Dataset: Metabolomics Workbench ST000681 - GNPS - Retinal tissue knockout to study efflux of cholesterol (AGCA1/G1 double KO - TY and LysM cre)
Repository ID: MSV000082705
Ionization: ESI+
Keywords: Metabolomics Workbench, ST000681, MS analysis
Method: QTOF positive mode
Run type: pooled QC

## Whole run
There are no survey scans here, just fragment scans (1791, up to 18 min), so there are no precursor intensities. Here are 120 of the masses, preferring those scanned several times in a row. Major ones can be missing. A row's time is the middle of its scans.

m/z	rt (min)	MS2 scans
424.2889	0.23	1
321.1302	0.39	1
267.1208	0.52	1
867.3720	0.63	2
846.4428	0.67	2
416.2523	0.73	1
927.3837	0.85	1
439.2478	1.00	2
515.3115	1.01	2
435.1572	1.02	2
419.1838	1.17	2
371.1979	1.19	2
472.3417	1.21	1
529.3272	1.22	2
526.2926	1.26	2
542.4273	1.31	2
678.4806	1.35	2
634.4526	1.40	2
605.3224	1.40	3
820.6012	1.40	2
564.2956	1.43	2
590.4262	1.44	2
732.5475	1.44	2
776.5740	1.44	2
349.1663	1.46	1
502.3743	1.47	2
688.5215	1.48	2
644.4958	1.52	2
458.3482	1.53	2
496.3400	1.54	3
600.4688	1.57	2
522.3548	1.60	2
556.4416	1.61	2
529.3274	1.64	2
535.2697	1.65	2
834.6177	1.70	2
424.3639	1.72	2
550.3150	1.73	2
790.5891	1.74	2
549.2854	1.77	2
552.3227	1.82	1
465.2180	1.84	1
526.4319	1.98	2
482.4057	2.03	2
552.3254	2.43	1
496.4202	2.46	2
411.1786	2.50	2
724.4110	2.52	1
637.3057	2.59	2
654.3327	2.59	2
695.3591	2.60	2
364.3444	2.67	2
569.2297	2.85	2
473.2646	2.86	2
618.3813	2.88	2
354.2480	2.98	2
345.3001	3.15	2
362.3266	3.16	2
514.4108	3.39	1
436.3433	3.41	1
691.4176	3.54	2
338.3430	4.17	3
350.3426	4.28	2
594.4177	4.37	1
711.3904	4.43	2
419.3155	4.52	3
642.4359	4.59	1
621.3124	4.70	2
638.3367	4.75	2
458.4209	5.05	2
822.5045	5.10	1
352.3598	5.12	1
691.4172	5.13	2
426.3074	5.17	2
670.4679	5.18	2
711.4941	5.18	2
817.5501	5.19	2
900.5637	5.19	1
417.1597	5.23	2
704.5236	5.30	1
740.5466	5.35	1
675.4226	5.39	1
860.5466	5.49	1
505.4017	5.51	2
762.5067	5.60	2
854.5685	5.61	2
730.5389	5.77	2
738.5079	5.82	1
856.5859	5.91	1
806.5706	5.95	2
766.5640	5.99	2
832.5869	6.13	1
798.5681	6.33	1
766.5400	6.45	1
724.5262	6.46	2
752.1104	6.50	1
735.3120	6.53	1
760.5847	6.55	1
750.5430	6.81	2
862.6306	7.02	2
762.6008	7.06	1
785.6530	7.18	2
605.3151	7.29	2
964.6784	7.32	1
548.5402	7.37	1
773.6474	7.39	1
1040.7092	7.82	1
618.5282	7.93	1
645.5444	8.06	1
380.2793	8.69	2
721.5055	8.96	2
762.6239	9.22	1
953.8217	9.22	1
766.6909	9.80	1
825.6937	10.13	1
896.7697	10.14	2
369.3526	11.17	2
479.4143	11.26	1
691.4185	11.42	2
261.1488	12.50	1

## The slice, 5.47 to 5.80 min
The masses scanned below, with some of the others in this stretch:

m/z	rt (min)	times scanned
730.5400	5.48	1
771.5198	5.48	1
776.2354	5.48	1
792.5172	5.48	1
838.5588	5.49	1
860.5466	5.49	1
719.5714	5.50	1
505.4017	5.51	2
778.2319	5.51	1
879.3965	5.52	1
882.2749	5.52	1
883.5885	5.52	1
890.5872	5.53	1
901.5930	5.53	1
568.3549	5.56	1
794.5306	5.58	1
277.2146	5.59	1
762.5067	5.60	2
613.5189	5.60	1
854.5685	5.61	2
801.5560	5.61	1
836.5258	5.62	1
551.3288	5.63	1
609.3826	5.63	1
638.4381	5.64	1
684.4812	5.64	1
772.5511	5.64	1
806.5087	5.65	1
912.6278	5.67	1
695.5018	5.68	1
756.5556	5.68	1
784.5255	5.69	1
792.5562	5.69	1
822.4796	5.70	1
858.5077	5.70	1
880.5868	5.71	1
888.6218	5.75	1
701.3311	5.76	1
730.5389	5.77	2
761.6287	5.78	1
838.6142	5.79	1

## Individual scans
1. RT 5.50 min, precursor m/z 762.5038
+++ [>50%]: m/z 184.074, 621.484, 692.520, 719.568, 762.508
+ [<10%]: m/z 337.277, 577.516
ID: Tentative composition C43H73NO8P+.

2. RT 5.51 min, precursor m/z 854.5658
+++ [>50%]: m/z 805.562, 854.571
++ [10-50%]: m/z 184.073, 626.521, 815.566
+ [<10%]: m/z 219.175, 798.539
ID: Tentative composition C50H81NO8P+. This scan alone may not settle the call.

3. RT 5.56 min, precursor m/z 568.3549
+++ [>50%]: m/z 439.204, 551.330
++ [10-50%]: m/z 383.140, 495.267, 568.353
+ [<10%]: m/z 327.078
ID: Ion C34H51NO4P+, likely [M+NH4]+ of C34H47O4P; structure open.
Annotated peaks: m/z 568.353 C34H51NO4P+ precursor | m/z 551.330 C34H48O4P+ (loss of NH3) | m/z 495.267 C30H40O4P+ (loss of C4H11N) | m/z 439.204 C26H32O4P+ (loss of C8H19N) | m/z 383.140 C22H24O4P+ (loss of C12H27N) | m/z 327.078 C18H16O4P+
Possible structures for C34H47O4P [M+NH4]+ (probability): bis(2,4-ditert-butylphenyl) phenyl phosphate, CC(C)(C)c1ccc(OP(=O)(Oc2ccccc2)Oc2ccc(C(C)(C)C)cc2C(C)(C)C)c(C(C)(C)C)c1, p=0.22 | CC(C)(C)c1ccc(OP(=O)(Oc2ccc(C(C)(C)C)cc2)Oc2ccc(C(C)(C)C)cc2C(C)(C)C)cc1 (in silico), p=0.12 | something else, p=0.66

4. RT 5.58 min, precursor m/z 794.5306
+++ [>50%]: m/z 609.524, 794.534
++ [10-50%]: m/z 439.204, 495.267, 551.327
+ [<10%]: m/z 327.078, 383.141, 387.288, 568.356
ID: Likely the lipid PC 34:3;O (C42H78NO9P, [M+Na]+). Another ion of the same compound would help confirm this.
Annotated peaks: m/z 794.534 C42H78NNaO9P+ precursor | m/z 439.204 C17H37NaO9P+

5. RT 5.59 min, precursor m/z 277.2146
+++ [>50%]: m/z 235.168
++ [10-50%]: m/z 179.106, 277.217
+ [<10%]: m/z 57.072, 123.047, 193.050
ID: Ion C18H29O2+, likely [M+H]+ of C18H28O2; structure open.
Annotated peaks: m/z 277.217 C18H29O2+ precursor | m/z 235.168 C15H23O2+ (loss of C3H6) | m/z 179.106 C11H15O2+ (loss of C7H14)

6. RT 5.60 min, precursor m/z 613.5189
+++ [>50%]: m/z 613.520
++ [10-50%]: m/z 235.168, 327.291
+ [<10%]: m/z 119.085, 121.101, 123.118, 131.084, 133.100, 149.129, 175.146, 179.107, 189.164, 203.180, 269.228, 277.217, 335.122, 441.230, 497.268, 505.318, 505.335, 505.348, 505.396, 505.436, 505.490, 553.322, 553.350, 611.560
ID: Tentative composition C40H69O4+.
Annotated peaks: m/z 613.520 C40H69O4+ precursor | m/z 327.291 C20H39O3+ | m/z 277.217 C18H29O2+ | m/z 269.228 C20H29+ | m/z 235.168 C15H23O2+ | m/z 203.180 C15H23+ | m/z 189.164 C14H21+ | m/z 179.107 C11H15O2+ | m/z 133.100 C10H13+ | m/z 131.084 C10H11+ | m/z 123.118 C9H15+ | m/z 121.101 C9H13+ | m/z 119.085 C9H11+

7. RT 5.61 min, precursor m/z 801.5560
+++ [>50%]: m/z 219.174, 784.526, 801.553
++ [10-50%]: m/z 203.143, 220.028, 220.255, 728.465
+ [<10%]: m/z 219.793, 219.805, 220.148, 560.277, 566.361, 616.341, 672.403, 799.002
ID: Tentatively Irganox 3114, CC(C)(C)c1cc(Cn2c(=O)n(Cc3cc(C(C)(C)C)c(O)c(C(C)(C)C)c3)c(=O)n(Cc3cc(C(C)(C)C)c(O)c(C(C)(C)C)c3)c2=O)cc(C(C)(C)C)c1O (C48H69N3O6, [M+NH4]+). Class: Benzene and substituted derivatives.
Annotated peaks: m/z 801.553 C48H73N4O6+ precursor | m/z 784.526 C48H70N3O6+ (loss of NH3) | m/z 728.465 C44H62N3O6+ (loss of C4H11N) | m/z 672.403 C40H54N3O6+ (loss of C8H19N) | m/z 616.341 C36H46N3O6+ (loss of C12H27N) | m/z 560.277 C32H38N3O6+ | m/z 219.174 C15H23O+ | m/z 203.143 C14H19O+
Possible structures for C48H69N3O6 [M+NH4]+ (probability): Irganox 3114, CC(C)(C)c1cc(Cn2c(=O)n(Cc3cc(C(C)(C)C)c(O)c(C(C)(C)C)c3)c(=O)n(Cc3cc(C(C)(C)C)c(O)c(C(C)(C)C)c3)c2=O)cc(C(C)(C)C)c1O, p=0.66 | something else, p=0.34

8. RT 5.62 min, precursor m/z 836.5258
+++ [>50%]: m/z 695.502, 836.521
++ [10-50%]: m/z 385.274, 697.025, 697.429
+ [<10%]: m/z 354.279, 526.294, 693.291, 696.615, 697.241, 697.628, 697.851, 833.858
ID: [M+H]+ of PE 44:12, C49H74NO8P (rule-based lipid annotation). Sum composition; the individual chains are not resolved.

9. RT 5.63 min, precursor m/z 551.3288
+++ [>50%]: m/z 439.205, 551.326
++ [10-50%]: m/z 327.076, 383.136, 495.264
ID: Elutes with scan 3, and together they fit one molecule, C34H47O4P, as [M+NH4]+ there and [M+H]+ here. Tentatively bis(2,4-ditert-butylphenyl) phenyl phosphate, CC(C)(C)c1ccc(OP(=O)(Oc2ccccc2)Oc2ccc(C(C)(C)C)cc2C(C)(C)C)c(C(C)(C)C)c1 (C34H47O4P, [M+H]+). Class: Organic phosphoric acids and derivatives.
Annotated peaks: m/z 551.326 C34H48O4P+ precursor | m/z 495.264 C30H40O4P+ (loss of C4H8) | m/z 439.205 C26H32O4P+ (loss of C8H16) | m/z 327.076 C18H16O4P+
Possible structures for C34H47O4P [M+H]+ (probability): bis(2,4-ditert-butylphenyl) phenyl phosphate, CC(C)(C)c1ccc(OP(=O)(Oc2ccccc2)Oc2ccc(C(C)(C)C)cc2C(C)(C)C)c(C(C)(C)C)c1, p=0.55 | something else, p=0.45

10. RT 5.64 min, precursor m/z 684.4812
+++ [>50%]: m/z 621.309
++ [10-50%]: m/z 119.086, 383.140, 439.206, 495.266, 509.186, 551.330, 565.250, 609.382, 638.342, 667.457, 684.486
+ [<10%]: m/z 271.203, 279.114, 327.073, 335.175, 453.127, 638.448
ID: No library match. Formula: undetermined. Mass differences fit NH3 to 667.457. Fragments with one fitting formula: 119.086 C9H11+.

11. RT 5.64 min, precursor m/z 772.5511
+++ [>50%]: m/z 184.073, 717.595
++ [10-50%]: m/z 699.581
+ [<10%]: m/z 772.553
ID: Elutes with scan 4, and together they fit one molecule, C42H78NO9P, as [M+Na]+ there and [M+H]+ here. That would make the ion C42H79NO9P+.

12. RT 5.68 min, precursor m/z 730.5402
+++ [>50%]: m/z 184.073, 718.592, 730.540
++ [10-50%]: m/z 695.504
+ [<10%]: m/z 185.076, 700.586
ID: PC 32:2, C40H76NO8P, [M+H]+; phosphatidylcholine by its class-specific fragments. Sum composition; the individual chains are not resolved.
Annotated peaks: m/z 730.540 C40H77NO8P+ precursor | m/z 695.504 C40H72O7P+ (loss of H2O + NH3) | m/z 184.073 C5H15NO4P+

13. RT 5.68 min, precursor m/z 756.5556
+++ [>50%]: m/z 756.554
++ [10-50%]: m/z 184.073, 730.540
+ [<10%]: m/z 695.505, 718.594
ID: [M+H]+ of PC 34:3, C42H78NO8P (rule-based lipid annotation). Sum composition; the individual chains are not resolved.
Annotated peaks: m/z 756.554 C42H79NO8P+ precursor | m/z 730.540 C40H77NO8P+ (loss of C2H2) | m/z 695.505 C40H72O7P+ (loss of C2H7NO) | m/z 184.073 C5H15NO4P+

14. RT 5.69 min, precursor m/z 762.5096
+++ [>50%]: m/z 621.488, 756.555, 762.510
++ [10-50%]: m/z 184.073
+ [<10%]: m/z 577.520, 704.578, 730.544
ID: Tentative composition C43H73NO8P+. This scan alone may not settle the call.

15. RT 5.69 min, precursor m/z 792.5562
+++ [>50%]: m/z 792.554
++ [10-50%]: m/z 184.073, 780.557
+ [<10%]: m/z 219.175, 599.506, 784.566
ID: Tentative composition C45H79NO8P+. This scan alone may not settle the call.
Annotated peaks: m/z 792.554 C45H79NO8P+ precursor | m/z 219.175 C15H23O+ | m/z 184.073 C5H15NO4P+

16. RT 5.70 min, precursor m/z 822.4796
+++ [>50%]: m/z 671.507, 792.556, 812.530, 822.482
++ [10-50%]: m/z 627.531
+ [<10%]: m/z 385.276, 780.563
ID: Tentative composition C48H69KN3O6+. Another ion of the same compound would help confirm this. Some main peaks are unassigned, so the spectrum may be mixed.

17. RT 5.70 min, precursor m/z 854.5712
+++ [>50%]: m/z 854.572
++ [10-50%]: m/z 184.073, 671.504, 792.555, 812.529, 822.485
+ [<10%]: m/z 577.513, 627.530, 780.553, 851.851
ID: [M+H]+ of PC 42:10, C50H80NO8P (rule-based lipid annotation).
Annotated peaks: m/z 854.572 C50H81NO8P+ precursor | m/z 812.529 C47H75NO8P+ (loss of C3H6) | m/z 184.073 C5H15NO4P+

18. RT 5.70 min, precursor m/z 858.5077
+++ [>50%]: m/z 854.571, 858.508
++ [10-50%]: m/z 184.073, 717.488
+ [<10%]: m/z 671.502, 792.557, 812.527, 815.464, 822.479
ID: Tentative composition C49H74NNaO8P+.

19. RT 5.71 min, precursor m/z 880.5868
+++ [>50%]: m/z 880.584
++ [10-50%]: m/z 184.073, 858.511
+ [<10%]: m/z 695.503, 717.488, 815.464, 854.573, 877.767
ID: phosphatidylcholine; PC 44:11; C52H82NO8P; [M+H]+.
Annotated peaks: m/z 880.584 C52H83NO8P+ precursor | m/z 854.573 C50H81NO8P+ (loss of C2H2) | m/z 184.073 C5H15NO4P+

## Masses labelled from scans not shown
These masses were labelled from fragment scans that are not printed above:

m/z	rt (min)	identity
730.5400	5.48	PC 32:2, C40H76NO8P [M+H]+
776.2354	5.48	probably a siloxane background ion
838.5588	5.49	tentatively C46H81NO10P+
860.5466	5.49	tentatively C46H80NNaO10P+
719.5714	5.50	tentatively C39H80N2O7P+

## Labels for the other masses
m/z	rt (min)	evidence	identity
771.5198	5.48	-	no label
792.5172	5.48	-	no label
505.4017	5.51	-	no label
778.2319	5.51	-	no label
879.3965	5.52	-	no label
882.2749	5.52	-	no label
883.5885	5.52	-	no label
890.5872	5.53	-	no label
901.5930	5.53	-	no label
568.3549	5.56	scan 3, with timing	probably [M+NH4]+ of the molecule that gives 551.3288 (tentatively bis(2,4-ditert-butylphenyl) phenyl phosphate), usually a lab contaminant
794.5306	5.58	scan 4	likely PC 34:3;O, C42H78NO9P [M+Na]+
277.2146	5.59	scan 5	probably C18H28O2 [M+H]+
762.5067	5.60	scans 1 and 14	tentatively C43H73NO8P+
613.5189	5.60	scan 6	tentatively C40H69O4+
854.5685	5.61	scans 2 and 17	PC 42:10, C50H80NO8P [M+H]+
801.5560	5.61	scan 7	tentatively Irganox 3114, C48H69N3O6 [M+NH4]+, usually a lab contaminant
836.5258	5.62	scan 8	PE 44:12, C49H74NO8P [M+H]+
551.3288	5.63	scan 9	tentatively bis(2,4-ditert-butylphenyl) phenyl phosphate, C34H47O4P [M+H]+, usually a lab contaminant
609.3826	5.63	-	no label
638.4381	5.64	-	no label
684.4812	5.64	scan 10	no label
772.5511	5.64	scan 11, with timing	probably [M+H]+ of the molecule that gives 794.5306 (likely PC 34:3;O)
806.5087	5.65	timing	probably [M+Na]+ of the molecule that gives 801.5560 (tentatively Irganox 3114), usually a lab contaminant
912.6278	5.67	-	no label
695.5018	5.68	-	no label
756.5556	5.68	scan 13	PC 34:3, C42H78NO8P [M+H]+
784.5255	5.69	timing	probably [M+H]+ of the molecule that gives 801.5560 (tentatively Irganox 3114), usually a lab contaminant
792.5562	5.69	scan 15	tentatively C45H79NO8P+
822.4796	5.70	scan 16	tentatively C48H69KN3O6+ (the spectrum may be mixed)
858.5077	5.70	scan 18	tentatively C49H74NNaO8P+
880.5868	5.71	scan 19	PC 44:11, C52H82NO8P [M+H]+
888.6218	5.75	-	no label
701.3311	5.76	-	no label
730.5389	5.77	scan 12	PC 32:2, C40H76NO8P [M+H]+
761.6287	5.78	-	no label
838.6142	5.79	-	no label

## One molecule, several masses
- At 5.58 min, 2 masses probably come from one molecule, likely PC 34:3;O (C42H78NO9P): 794.5306 [M+Na]+ and 772.5511 [M+H]+.
- At 5.61 min, 3 masses probably come from one molecule, tentatively Irganox 3114 (C48H69N3O6), usually a lab contaminant: 801.5560 [M+NH4]+, 784.5255 [M+H]+ and 806.5087 [M+Na]+.
- At 5.63 min, 2 masses probably come from one molecule, tentatively bis(2,4-ditert-butylphenyl) phenyl phosphate (C34H47O4P), usually a lab contaminant: 551.3288 [M+H]+ and 568.3549 [M+NH4]+.